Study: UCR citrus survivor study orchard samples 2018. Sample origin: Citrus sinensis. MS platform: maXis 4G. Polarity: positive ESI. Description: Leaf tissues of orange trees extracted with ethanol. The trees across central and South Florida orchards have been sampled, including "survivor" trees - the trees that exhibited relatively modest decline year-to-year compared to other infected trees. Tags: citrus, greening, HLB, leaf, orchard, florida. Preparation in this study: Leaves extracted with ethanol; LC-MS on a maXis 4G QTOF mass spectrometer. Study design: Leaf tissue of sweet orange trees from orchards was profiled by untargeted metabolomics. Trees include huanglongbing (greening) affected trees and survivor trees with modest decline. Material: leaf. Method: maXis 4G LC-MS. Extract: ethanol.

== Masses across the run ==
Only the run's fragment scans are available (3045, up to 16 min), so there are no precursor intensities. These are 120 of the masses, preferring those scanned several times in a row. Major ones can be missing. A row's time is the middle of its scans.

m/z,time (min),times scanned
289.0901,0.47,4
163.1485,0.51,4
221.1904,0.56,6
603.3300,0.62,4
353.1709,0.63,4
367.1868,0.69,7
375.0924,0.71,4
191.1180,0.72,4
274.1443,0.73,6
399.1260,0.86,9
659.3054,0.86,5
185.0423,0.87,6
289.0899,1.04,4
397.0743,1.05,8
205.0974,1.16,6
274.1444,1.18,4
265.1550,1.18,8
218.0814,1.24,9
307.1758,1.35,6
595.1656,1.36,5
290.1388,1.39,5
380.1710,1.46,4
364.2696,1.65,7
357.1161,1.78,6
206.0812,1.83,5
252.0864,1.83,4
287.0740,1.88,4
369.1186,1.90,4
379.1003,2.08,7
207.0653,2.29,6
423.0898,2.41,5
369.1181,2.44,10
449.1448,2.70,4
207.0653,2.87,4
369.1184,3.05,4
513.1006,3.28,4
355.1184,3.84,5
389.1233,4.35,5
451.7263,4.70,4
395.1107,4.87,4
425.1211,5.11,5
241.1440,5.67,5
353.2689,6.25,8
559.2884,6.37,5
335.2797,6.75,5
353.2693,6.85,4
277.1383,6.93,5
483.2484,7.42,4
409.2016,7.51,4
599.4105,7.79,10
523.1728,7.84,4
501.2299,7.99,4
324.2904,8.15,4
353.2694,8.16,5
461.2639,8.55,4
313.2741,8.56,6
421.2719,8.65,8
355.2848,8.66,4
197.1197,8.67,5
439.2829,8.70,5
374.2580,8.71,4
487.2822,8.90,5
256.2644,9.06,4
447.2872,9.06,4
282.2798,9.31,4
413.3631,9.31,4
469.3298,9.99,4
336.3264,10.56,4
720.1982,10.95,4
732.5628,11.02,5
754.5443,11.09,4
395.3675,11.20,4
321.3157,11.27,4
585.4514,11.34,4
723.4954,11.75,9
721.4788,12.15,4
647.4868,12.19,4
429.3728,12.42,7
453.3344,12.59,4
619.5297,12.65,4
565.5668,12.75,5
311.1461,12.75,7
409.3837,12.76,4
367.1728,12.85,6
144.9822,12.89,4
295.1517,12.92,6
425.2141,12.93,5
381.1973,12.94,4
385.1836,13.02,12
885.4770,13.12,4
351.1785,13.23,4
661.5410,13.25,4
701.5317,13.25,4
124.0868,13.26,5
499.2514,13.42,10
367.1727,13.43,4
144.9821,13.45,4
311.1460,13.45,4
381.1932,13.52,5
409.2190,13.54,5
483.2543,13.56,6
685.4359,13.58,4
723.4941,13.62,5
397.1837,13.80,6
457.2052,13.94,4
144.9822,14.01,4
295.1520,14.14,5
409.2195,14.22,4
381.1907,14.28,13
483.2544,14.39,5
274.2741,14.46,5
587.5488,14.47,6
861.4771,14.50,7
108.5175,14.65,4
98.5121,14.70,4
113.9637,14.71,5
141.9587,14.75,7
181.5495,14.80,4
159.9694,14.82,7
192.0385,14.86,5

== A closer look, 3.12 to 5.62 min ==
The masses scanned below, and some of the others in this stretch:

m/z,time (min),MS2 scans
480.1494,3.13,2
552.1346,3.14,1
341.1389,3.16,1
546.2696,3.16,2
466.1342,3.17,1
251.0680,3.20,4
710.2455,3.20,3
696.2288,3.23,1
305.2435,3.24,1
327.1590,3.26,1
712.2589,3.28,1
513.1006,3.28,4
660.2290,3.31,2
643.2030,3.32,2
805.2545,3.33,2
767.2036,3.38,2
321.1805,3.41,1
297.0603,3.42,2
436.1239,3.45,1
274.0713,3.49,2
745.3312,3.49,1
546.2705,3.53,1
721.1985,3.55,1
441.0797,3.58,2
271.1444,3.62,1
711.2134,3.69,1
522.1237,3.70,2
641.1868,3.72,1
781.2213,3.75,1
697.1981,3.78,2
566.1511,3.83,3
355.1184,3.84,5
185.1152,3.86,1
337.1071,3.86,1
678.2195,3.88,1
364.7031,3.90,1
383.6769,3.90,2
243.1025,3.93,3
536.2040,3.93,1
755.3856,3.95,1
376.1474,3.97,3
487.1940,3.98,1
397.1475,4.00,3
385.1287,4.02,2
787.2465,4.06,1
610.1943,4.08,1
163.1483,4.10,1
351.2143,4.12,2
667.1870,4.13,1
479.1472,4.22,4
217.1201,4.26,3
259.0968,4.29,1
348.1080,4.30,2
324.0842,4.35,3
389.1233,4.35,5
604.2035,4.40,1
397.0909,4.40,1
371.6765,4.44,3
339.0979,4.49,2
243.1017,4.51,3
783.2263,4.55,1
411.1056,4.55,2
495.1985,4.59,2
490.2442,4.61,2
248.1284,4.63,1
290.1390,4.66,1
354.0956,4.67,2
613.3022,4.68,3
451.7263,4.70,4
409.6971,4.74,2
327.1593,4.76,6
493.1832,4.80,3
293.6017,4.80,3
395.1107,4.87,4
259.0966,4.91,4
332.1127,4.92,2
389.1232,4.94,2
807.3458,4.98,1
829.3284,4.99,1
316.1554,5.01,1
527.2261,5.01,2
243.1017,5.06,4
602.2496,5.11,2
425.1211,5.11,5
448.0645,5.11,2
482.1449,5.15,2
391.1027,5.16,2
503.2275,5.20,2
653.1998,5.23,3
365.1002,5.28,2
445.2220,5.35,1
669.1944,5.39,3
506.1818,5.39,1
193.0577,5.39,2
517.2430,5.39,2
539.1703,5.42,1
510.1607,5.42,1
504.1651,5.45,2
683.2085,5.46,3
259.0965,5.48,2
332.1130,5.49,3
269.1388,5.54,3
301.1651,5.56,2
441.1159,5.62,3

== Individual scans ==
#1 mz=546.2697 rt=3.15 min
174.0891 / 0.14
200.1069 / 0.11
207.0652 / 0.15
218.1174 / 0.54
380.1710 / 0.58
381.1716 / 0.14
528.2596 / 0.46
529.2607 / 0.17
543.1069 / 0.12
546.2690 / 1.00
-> Ion formula probably C29H40NO9+. Confidence 0.56.
Peak assignments:
- m/z 546.2690 precursor
- m/z 528.2596 C29H38NO8+ (loss of H2O)
- m/z 380.1710 C19H26NO7+
- m/z 218.1174 C13H16NO2+
- m/z 207.0652 C11H11O4+
- m/z 200.1069 C13H14NO+

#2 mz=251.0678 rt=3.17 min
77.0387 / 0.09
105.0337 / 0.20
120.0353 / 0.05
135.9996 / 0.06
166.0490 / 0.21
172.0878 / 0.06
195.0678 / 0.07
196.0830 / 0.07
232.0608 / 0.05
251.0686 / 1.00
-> Ion formula probably C14H12NaO3+.

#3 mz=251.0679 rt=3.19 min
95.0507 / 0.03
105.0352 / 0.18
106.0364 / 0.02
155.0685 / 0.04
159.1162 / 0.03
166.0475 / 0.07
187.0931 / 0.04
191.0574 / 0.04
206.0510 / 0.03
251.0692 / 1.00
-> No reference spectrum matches. No formula scored well.

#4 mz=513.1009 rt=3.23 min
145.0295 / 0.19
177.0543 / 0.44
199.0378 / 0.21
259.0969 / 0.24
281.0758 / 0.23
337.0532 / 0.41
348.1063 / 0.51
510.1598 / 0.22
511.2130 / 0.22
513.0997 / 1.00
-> Composition C23H22NaO12+; not identified further.

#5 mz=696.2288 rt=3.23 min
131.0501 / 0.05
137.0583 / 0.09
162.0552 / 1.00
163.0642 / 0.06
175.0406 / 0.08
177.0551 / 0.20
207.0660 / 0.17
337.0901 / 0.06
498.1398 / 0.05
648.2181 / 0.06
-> Ion formula probably C35H38NO14+. Confidence 0.81. Class: Cinnamic acids and derivatives.
Peak assignments:
- m/z 498.1398 C25H24NO10+
- m/z 177.0551 C10H9O3+
- m/z 162.0552 C9H8NO2+

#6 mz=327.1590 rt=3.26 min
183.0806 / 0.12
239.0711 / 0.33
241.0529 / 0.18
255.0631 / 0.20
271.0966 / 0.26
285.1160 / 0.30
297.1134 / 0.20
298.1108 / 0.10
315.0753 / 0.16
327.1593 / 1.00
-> Composition C20H23O4+; not identified further. A better scan would help confirm this.

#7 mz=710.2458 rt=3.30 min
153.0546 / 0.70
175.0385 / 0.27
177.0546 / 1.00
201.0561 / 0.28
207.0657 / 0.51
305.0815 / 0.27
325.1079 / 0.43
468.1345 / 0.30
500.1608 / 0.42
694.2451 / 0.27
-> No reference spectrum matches. No formula scored well. Small ions: 153.0546 C8H9O3+.

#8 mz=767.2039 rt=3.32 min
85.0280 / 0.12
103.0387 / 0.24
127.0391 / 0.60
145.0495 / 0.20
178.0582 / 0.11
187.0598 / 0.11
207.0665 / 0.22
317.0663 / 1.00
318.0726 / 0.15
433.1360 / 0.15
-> C34H39O20+; most likely C34H38O20 as [M+H]+. No structure assigned. Confidence 0.83.
Ranked candidates for C34H38O20 [M+H]+:
- COc1cc(-c2oc3cc(O)cc(O)c3c(=O)c2OC2OC(COC(=O)CC(C)(O)CC(=O)O)C(O)C(O)C2OC2OC(C)C(=O)C(O)C2O)ccc1O (in silico), p=11%
- not listed, p=89%
Peak assignments:
- m/z 317.0663 C16H13O7+
- m/z 187.0598 C8H11O5+
- m/z 145.0495 C6H9O4+
- m/z 127.0391 C6H7O3+
- m/z 103.0387 C4H7O3+
- m/z 85.0280 C4H5O2+

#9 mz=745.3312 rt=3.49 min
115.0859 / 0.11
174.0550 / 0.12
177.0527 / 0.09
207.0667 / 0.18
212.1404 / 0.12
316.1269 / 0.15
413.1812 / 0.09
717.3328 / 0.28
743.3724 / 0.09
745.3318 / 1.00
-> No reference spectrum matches. No formula scored well. Small ions: 115.0859 C5H11N2O+.

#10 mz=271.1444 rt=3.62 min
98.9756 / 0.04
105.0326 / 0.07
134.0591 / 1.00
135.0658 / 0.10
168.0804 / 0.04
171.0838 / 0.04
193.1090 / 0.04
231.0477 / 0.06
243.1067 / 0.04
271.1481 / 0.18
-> C16H19N2O2+; most likely C16H18N2O2 as [M+H]+. No structure assigned. Confidence 0.81.
Peak assignments:
- m/z 134.0591 C8H8NO+
- m/z 105.0326 C7H5O+

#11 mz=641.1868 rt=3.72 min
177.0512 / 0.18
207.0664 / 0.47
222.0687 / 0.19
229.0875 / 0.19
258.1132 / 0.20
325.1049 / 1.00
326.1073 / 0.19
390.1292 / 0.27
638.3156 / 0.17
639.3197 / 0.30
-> Ion formula probably C32H33O14+. A better scan would help confirm this.

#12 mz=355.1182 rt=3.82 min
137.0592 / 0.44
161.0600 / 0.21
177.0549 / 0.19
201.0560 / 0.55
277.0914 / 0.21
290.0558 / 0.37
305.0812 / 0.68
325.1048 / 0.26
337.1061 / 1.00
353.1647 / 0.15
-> Composition C20H19O6+; not identified further. Confidence 0.91.
Peak assignments:
- m/z 337.1061 C20H17O5+ (loss of H2O)
- m/z 305.0812 C19H13O4+
- m/z 177.0549 C10H9O3+
- m/z 161.0600 C10H9O2+
- m/z 137.0592 C8H9O2+

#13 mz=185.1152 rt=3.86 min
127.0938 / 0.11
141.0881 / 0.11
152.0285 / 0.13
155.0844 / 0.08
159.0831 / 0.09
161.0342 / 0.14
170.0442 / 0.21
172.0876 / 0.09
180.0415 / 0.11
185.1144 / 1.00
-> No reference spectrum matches. No formula scored well.

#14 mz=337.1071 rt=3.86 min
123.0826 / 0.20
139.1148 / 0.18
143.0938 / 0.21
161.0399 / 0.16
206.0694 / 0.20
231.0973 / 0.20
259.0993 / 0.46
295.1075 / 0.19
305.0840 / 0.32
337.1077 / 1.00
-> Ion formula probably C20H17O5+. A better scan would help confirm this. Some main peaks are unassigned, so the spectrum may be mixed.

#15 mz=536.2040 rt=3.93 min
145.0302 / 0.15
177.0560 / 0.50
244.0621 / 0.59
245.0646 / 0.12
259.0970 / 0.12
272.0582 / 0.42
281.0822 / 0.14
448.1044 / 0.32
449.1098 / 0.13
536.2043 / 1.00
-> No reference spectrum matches. Tentative formulas, best first: C23H35N3NaO8S+, score 0.16.

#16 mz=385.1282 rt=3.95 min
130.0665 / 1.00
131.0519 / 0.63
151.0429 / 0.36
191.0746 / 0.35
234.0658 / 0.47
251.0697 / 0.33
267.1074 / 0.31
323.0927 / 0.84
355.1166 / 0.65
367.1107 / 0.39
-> Ion formula probably C21H21O7+.

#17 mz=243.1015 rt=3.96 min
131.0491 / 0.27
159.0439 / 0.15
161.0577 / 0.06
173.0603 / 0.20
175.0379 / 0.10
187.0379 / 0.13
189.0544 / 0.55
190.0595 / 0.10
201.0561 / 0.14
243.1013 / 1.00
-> Composition C15H15O3+; not identified further. Confidence 1.00. Class: Coumarins and derivatives.
Peak assignments:
- m/z 243.1013 precursor
- m/z 189.0544 C11H9O3+ (loss of C4H6)
- m/z 187.0379 C11H7O3+ (loss of C4H8)
- m/z 175.0379 C10H7O3+ (loss of C5H8)
- m/z 173.0603 C11H9O2+ (loss of C4H6O)
- m/z 159.0439 C10H7O2+ (loss of C5H8O)
- m/z 131.0491 C9H7O+

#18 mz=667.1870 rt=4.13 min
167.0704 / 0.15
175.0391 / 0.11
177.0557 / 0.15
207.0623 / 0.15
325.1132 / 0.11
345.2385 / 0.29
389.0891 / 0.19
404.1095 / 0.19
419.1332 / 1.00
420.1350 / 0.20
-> C30H35O17+; most likely C30H34O17 as [M+H]+. No structure assigned. A better scan would help confirm this. Confidence 0.91.
Peak assignments:
- m/z 419.1332 C21H23O9+
- m/z 404.1095 C20H20O9+•
- m/z 325.1132 C12H21O10+
- m/z 175.0391 C10H7O3+
- m/z 167.0704 C9H11O3+

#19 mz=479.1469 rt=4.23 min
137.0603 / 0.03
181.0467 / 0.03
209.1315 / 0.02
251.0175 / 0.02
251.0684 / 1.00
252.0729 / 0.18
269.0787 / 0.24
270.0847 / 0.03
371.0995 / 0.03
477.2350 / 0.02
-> Composition C28H24NaO6+; not identified further. Confidence 0.99. Class: Coumarins and derivatives.
Peak assignments:
- m/z 269.0787 C14H14NaO4+
- m/z 251.0684 C14H12NaO3+

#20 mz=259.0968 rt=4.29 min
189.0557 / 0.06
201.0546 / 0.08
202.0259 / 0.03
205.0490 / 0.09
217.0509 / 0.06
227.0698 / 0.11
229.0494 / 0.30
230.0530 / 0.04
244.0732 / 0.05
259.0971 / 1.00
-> Composition C15H15O4+; not identified further. Confidence 1.00. Class: Coumarins and derivatives.
Peak assignments:
- m/z 259.0971 precursor
- m/z 244.0732 C14H12O4+•
- m/z 229.0494 C13H9O4+ (loss of C2H6)
- m/z 227.0698 C14H11O3+ (loss of CH4O)
- m/z 205.0490 C11H9O4+ (loss of C4H6)
- m/z 202.0259 C11H6O4+•
- m/z 201.0546 C12H9O3+ (loss of C3H6O)

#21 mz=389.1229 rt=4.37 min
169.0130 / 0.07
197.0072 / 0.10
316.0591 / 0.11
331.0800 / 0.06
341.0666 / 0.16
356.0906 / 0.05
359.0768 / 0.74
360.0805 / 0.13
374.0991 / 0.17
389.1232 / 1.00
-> 5-Demethylnobiletin, COc1ccc(-c2cc(=O)c3c(O)c(OC)c(OC)c(OC)c3o2)cc1OC or a close isomer (C20H20O8, [M+H]+). Confidence 0.96. Class: Flavonoids.
Ranked candidates for C20H20O8 [M+H]+:
- 5-Demethylnobiletin, COc1ccc(-c2cc(=O)c3c(O)c(OC)c(OC)c(OC)c3o2)cc1OC, p=24%
- UNII-8YB4C23QVN, COc1ccc(-c2cc(=O)c3c(OC)c(OC)c(O)c(OC)c3o2)cc1OC, p=7%
- not listed, p=69%
Peak assignments:
- m/z 389.1232 precursor
- m/z 374.0991 C19H18O8+•
- m/z 359.0768 C18H15O8+ (loss of C2H6)
- m/z 331.0800 C17H15O7+ (loss of C3H6O)
- m/z 197.0072 C8H5O6+
- m/z 169.0130 C7H5O5+

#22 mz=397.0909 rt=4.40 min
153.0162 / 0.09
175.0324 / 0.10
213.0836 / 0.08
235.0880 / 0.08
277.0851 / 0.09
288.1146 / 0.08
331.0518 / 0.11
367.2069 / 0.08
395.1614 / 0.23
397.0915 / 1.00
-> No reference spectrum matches. No formula scored well.

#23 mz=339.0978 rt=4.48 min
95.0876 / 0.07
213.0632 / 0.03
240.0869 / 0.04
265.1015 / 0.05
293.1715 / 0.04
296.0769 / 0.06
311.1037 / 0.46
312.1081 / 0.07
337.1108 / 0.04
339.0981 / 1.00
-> Ion formula probably C18H15N2O5+.

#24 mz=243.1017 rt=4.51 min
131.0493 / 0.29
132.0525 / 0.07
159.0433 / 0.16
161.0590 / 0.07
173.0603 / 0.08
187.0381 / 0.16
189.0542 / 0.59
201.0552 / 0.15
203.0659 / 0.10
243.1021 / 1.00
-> Composition C15H15O3+; not identified further. Confidence 1.00. Class: Coumarins and derivatives.
Peak assignments:
- m/z 243.1021 precursor
- m/z 201.0552 C12H9O3+ (loss of C3H6)
- m/z 189.0542 C11H9O3+ (loss of C4H6)
- m/z 187.0381 C11H7O3+ (loss of C4H8)
- m/z 173.0603 C11H9O2+ (loss of C4H6O)
- m/z 161.0590 C10H9O2+ (loss of C5H6O)
- m/z 159.0433 C10H7O2+ (loss of C5H8O)
- m/z 131.0493 C9H7O+

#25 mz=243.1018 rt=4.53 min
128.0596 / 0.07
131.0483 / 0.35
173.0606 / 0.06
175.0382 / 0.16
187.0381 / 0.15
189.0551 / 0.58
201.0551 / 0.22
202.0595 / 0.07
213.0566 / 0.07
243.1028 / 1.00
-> Composition C15H15O3+; not identified further. Confidence 1.00. Class: Coumarins and derivatives.
Peak assignments:
- m/z 243.1028 precursor
- m/z 201.0551 C12H9O3+ (loss of C3H6)
- m/z 189.0551 C11H9O3+ (loss of C4H6)
- m/z 187.0381 C11H7O3+ (loss of C4H8)
- m/z 175.0382 C10H7O3+ (loss of C5H8)
- m/z 131.0483 C9H7O+

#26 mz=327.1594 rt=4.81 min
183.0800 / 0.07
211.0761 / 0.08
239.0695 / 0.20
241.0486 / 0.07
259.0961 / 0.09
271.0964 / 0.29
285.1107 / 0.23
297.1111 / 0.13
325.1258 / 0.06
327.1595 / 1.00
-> C20H23O4+; most likely C20H22O4 as [M+H]+. No structure assigned. Confidence 0.96.
Ranked candidates for C20H22O4 [M+H]+:
- Dentatin, C=CC(C)(C)c1c2c(c(OC)c3ccc(=O)oc13)C=CC(C)(C)O2, p=29%
- C=CC(C)(C)c1c(OC)c2c(c3ccc(=O)oc13)OC(C)(C)C=C2, p=17%
- not listed, p=54%
Peak assignments:
- m/z 327.1595 precursor
- m/z 297.1111 C18H17O4+ (loss of C2H6)
- m/z 271.0964 C16H15O4+ (loss of C4H8)
- m/z 259.0961 C15H15O4+ (loss of C5H8)
- m/z 241.0486 C14H9O4+ (loss of C6H14)
- m/z 239.0695 C15H11O3+ (loss of C5H12O)
- m/z 211.0761 C14H11O2+
- m/z 183.0800 C13H11O+

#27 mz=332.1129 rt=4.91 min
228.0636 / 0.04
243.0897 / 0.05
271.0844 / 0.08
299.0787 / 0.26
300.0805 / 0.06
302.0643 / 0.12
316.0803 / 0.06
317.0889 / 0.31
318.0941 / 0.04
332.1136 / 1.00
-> C17H18NO6+; most likely C17H17NO6 as [M+H]+. No structure assigned. Confidence 0.99. Class: Quinolines and derivatives.
Peak assignments:
- m/z 332.1136 precursor
- m/z 317.0889 C16H15NO6+•
- m/z 316.0803 C16H14NO6+ (loss of CH4)
- m/z 299.0787 C16H13NO5+•
- m/z 271.0844 C15H13NO4+•
- m/z 243.0897 C14H13NO3+•
- m/z 228.0636 C10H12O6+•

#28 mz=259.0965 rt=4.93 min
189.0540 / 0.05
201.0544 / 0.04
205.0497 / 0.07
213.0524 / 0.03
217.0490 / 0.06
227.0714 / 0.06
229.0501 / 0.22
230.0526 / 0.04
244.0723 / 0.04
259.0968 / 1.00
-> C15H15O4+; most likely C15H14O4 as [M+H]+. No structure assigned. Confidence 0.90. Class: Coumarins and derivatives.
Ranked candidates for C15H14O4 [M+H]+:
- Xanthoxyletin, COc1c2c(cc3oc(=O)ccc13)OC(C)(C)C=C2, p=24%
- 5-Methoxyseselin, COc1cc2c(c3oc(=O)ccc13)C=CC(C)(C)O2, p=7%
- not listed, p=69%
Peak assignments:
- m/z 259.0968 precursor
- m/z 244.0723 C14H12O4+•
- m/z 229.0501 C13H9O4+ (loss of C2H6)
- m/z 217.0490 C12H9O4+ (loss of C3H6)
- m/z 205.0497 C11H9O4+ (loss of C4H6)
- m/z 201.0544 C12H9O3+ (loss of C3H6O)
- m/z 189.0540 C11H9O3+ (loss of C4H6O)

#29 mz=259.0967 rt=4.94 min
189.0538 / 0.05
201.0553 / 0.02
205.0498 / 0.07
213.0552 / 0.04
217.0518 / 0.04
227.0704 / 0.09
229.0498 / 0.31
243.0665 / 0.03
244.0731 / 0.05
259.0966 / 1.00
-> Composition C15H15O4+; not identified further. Confidence 1.00. Class: Coumarins and derivatives.
Peak assignments:
- m/z 259.0966 precursor
- m/z 244.0731 C14H12O4+•
- m/z 229.0498 C13H9O4+ (loss of C2H6)
- m/z 227.0704 C14H11O3+ (loss of CH4O)
- m/z 213.0552 C13H9O3+ (loss of C2H6O)
- m/z 205.0498 C11H9O4+ (loss of C4H6)
- m/z 201.0553 C12H9O3+ (loss of C3H6O)
- m/z 189.0538 C11H9O3+ (loss of C4H6O)

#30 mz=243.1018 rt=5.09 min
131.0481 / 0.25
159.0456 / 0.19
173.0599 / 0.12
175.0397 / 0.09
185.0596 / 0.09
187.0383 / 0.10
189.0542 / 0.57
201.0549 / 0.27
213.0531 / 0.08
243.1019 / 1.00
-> Composition C15H15O3+; not identified further. Confidence 1.00. Class: Coumarins and derivatives.
Peak assignments:
- m/z 243.1019 precursor
- m/z 201.0549 C12H9O3+ (loss of C3H6)
- m/z 189.0542 C11H9O3+ (loss of C4H6)
- m/z 187.0383 C11H7O3+ (loss of C4H8)
- m/z 185.0596 C12H9O2+ (loss of C3H6O)
- m/z 175.0397 C10H7O3+ (loss of C5H8)
- m/z 173.0599 C11H9O2+ (loss of C4H6O)
- m/z 131.0481 C9H7O+

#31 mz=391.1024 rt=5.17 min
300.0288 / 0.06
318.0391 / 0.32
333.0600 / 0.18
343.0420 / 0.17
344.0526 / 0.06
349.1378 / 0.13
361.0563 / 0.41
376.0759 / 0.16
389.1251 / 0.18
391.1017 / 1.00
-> C19H19O9+; most likely C19H18O9 as [M+H]+. No structure assigned.

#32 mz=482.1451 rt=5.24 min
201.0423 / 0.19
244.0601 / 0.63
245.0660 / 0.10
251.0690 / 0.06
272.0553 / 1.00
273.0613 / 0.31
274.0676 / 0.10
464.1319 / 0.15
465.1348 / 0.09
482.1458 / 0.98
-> C25H24NO9+; most likely C25H23NO9 as [M+H]+. No structure assigned. Confidence 0.94.
Peak assignments:
- m/z 482.1458 precursor
- m/z 464.1319 C25H22NO8+ (loss of H2O)
- m/z 272.0553 C14H10NO5+
- m/z 244.0601 C13H10NO4+
- m/z 201.0423 C11H7NO3+•

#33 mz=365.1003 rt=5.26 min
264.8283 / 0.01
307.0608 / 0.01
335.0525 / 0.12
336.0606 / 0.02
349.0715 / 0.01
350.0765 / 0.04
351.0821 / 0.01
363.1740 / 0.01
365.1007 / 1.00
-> Composition C19H18NaO6+; not identified further. Confidence 1.00. Class: Flavonoids.
Peak assignments:
- m/z 365.1007 precursor
- m/z 350.0765 C18H15NaO6+•
- m/z 336.0606 C17H13NaO6+•
- m/z 335.0525 C17H12NaO6+ (loss of C2H6)

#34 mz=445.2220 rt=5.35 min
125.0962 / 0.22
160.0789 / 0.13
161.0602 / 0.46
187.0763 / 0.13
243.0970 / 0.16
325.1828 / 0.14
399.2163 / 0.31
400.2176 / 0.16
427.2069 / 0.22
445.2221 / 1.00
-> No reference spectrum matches. No formula scored well. Precursor loses CH2O2 to 399.2163. Small ions: 125.0962 C8H13O+.

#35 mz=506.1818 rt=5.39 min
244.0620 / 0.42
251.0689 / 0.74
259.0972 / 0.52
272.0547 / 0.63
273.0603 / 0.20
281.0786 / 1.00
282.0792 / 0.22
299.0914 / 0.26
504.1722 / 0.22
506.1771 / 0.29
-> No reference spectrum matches. No formula scored well.

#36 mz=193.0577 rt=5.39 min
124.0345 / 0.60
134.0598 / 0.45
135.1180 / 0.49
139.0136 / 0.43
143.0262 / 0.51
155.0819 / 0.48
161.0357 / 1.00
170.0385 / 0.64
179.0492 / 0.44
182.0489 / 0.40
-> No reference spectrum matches. No formula scored well.

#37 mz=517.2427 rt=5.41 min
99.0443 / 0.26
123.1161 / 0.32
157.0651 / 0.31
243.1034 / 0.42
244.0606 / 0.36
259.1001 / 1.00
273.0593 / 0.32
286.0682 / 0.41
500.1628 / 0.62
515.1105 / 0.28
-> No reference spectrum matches. No formula scored well. Small ions: 99.0443 C5H7O2+.

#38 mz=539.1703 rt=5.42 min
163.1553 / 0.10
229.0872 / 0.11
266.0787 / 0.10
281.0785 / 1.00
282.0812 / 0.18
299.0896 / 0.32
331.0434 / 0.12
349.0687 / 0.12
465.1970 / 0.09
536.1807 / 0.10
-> Ion formula probably C30H28NaO8+. A better scan would help confirm this. Confidence 0.84.
Peak assignments:
- m/z 349.0687 C18H14NaO6+
- m/z 331.0434 C16H11O8+
- m/z 299.0896 C15H16NaO5+
- m/z 281.0785 C15H14NaO4+

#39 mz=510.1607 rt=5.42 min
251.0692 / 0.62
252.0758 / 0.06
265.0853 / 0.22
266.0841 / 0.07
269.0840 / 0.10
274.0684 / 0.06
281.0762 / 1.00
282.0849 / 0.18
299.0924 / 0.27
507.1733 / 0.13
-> Ion formula probably C29H26NaO7+. What was isolated is the M+1 isotope of that ion.

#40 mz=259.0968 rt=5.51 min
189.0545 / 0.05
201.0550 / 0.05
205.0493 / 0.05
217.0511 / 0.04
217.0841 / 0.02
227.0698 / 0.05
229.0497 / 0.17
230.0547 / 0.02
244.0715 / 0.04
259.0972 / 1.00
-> C15H15O4+; most likely C15H14O4 as [M+H]+. No structure assigned. Confidence 0.91. Class: Coumarins and derivatives.
Ranked candidates for C15H14O4 [M+H]+:
- Xanthoxyletin, COc1c2c(cc3oc(=O)ccc13)OC(C)(C)C=C2, p=24%
- 5-Methoxyseselin, COc1cc2c(c3oc(=O)ccc13)C=CC(C)(C)O2, p=7%
- not listed, p=69%
Peak assignments:
- m/z 259.0972 precursor
- m/z 229.0497 C13H9O4+ (loss of C2H6)
- m/z 227.0698 C14H11O3+ (loss of CH4O)
- m/z 205.0493 C11H9O4+ (loss of C4H6)
- m/z 201.0550 C12H9O3+ (loss of C3H6O)
- m/z 189.0545 C11H9O3+ (loss of C4H6O)

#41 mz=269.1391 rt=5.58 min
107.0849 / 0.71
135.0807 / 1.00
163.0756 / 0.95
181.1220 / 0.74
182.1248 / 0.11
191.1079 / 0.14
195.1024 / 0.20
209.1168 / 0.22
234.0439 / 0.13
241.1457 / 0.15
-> Composition C14H21O5+; not identified further. Confidence 1.00.
Peak assignments:
- m/z 209.1168 C12H17O3+ (loss of C2H4O2)
- m/z 181.1220 C11H17O2+ (loss of C3H4O3)
- m/z 163.0756 C10H11O2+
- m/z 135.0807 C9H11O+
- m/z 107.0849 C8H11+

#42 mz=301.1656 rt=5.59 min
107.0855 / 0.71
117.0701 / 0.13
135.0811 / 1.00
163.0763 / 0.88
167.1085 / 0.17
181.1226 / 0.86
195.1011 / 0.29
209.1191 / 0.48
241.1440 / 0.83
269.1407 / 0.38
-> C15H25O6+; most likely C15H24O6 as [M+H]+. No structure assigned. Confidence 0.97.
Peak assignments:
- m/z 241.1440 C13H21O4+ (loss of C2H4O2)
- m/z 195.1011 C11H15O3+
- m/z 181.1226 C11H17O2+
- m/z 135.0811 C9H11O+
- m/z 117.0701 C9H9+
- m/z 107.0855 C8H11+

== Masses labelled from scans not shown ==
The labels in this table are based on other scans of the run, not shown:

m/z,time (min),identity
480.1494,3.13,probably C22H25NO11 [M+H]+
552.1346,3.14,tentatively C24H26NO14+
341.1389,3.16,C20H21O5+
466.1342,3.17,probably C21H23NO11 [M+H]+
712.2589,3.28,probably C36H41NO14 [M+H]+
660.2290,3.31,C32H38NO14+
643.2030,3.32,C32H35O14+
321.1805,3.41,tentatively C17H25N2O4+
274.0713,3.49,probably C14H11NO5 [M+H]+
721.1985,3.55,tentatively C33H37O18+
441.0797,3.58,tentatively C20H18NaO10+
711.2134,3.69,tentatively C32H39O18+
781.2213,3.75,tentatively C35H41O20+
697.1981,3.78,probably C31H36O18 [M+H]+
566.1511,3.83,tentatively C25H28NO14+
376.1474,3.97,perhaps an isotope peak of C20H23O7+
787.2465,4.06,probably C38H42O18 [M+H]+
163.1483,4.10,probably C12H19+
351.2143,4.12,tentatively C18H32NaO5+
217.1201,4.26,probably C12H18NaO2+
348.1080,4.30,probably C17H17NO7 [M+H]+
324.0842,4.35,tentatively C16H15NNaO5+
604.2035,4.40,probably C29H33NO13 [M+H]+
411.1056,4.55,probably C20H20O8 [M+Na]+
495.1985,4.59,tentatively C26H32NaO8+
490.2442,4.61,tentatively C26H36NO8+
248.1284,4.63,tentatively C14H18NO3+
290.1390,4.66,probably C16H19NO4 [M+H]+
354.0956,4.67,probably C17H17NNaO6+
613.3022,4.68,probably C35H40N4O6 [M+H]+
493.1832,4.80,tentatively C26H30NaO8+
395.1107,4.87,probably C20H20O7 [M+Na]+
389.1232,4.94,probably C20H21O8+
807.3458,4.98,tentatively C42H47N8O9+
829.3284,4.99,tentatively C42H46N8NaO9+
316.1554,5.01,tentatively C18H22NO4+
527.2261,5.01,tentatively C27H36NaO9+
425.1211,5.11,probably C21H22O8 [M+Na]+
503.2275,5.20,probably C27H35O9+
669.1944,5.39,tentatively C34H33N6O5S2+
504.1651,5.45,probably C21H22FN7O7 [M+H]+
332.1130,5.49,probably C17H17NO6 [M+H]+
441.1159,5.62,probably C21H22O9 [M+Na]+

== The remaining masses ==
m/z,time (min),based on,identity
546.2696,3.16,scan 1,tentatively C29H40NO9+
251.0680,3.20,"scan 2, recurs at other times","tentatively C14H12NaO3+ (perhaps background, or a peak's tail)"
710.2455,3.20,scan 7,unknown
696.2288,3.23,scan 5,tentatively C35H38NO14+
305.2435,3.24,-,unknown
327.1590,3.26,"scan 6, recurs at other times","probably C20H23O4+ (perhaps background, or a peak's tail)"
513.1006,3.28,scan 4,probably C23H22NaO12+
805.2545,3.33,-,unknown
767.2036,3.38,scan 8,probably C34H38O20 [M+H]+
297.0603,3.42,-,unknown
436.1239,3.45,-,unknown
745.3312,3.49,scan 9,unknown
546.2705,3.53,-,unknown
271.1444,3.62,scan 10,probably C16H18N2O2 [M+H]+
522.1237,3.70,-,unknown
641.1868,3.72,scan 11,tentatively C32H33O14+
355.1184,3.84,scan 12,C20H19O6+
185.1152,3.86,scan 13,unknown
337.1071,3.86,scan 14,tentatively C20H17O5+ (the spectrum may be mixed)
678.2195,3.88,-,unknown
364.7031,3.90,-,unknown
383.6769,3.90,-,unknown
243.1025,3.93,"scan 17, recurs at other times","C15H15O3+ (perhaps background, or a peak's tail)"
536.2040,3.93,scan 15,unknown
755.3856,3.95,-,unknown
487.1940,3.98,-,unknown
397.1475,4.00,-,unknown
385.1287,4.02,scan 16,tentatively C21H21O7+
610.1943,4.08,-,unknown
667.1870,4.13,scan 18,probably C30H34O17 [M+H]+
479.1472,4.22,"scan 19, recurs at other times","C28H24NaO6+ (perhaps background, or a peak's tail)"
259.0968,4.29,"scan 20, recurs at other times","C15H15O4+ (perhaps background, or a peak's tail)"
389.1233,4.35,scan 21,"5-Demethylnobiletin or an isomer, C20H20O8 [M+H]+"
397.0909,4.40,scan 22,unknown
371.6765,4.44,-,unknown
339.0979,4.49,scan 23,tentatively C18H15N2O5+
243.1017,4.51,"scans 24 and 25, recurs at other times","C15H15O3+ (perhaps background, or a peak's tail)"
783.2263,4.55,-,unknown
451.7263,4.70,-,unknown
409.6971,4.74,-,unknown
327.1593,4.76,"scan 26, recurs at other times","probably C20H22O4 [M+H]+ (perhaps background, or a peak's tail)"
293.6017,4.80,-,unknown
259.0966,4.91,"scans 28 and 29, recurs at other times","probably C15H14O4 [M+H]+ (perhaps background, or a peak's tail)"
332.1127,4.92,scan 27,probably C17H17NO6 [M+H]+
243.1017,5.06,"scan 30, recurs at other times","C15H15O3+ (perhaps background, or a peak's tail)"
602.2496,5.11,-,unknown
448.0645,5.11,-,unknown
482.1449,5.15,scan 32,probably C25H23NO9 [M+H]+
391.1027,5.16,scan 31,probably C19H18O9 [M+H]+
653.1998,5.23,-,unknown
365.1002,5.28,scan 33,C19H18NaO6+
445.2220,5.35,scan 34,unknown
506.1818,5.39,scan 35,unknown
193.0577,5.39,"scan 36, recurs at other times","unknown (perhaps background, or a peak's tail)"
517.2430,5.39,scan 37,unknown
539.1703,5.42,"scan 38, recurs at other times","tentatively C30H28NaO8+ (perhaps background, or a peak's tail)"
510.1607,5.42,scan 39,perhaps an isotope peak of C29H26NaO7+
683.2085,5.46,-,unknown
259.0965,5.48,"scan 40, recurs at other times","probably C15H14O4 [M+H]+ (perhaps background, or a peak's tail)"
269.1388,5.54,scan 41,C14H21O5+
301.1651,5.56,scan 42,probably C15H24O6 [M+H]+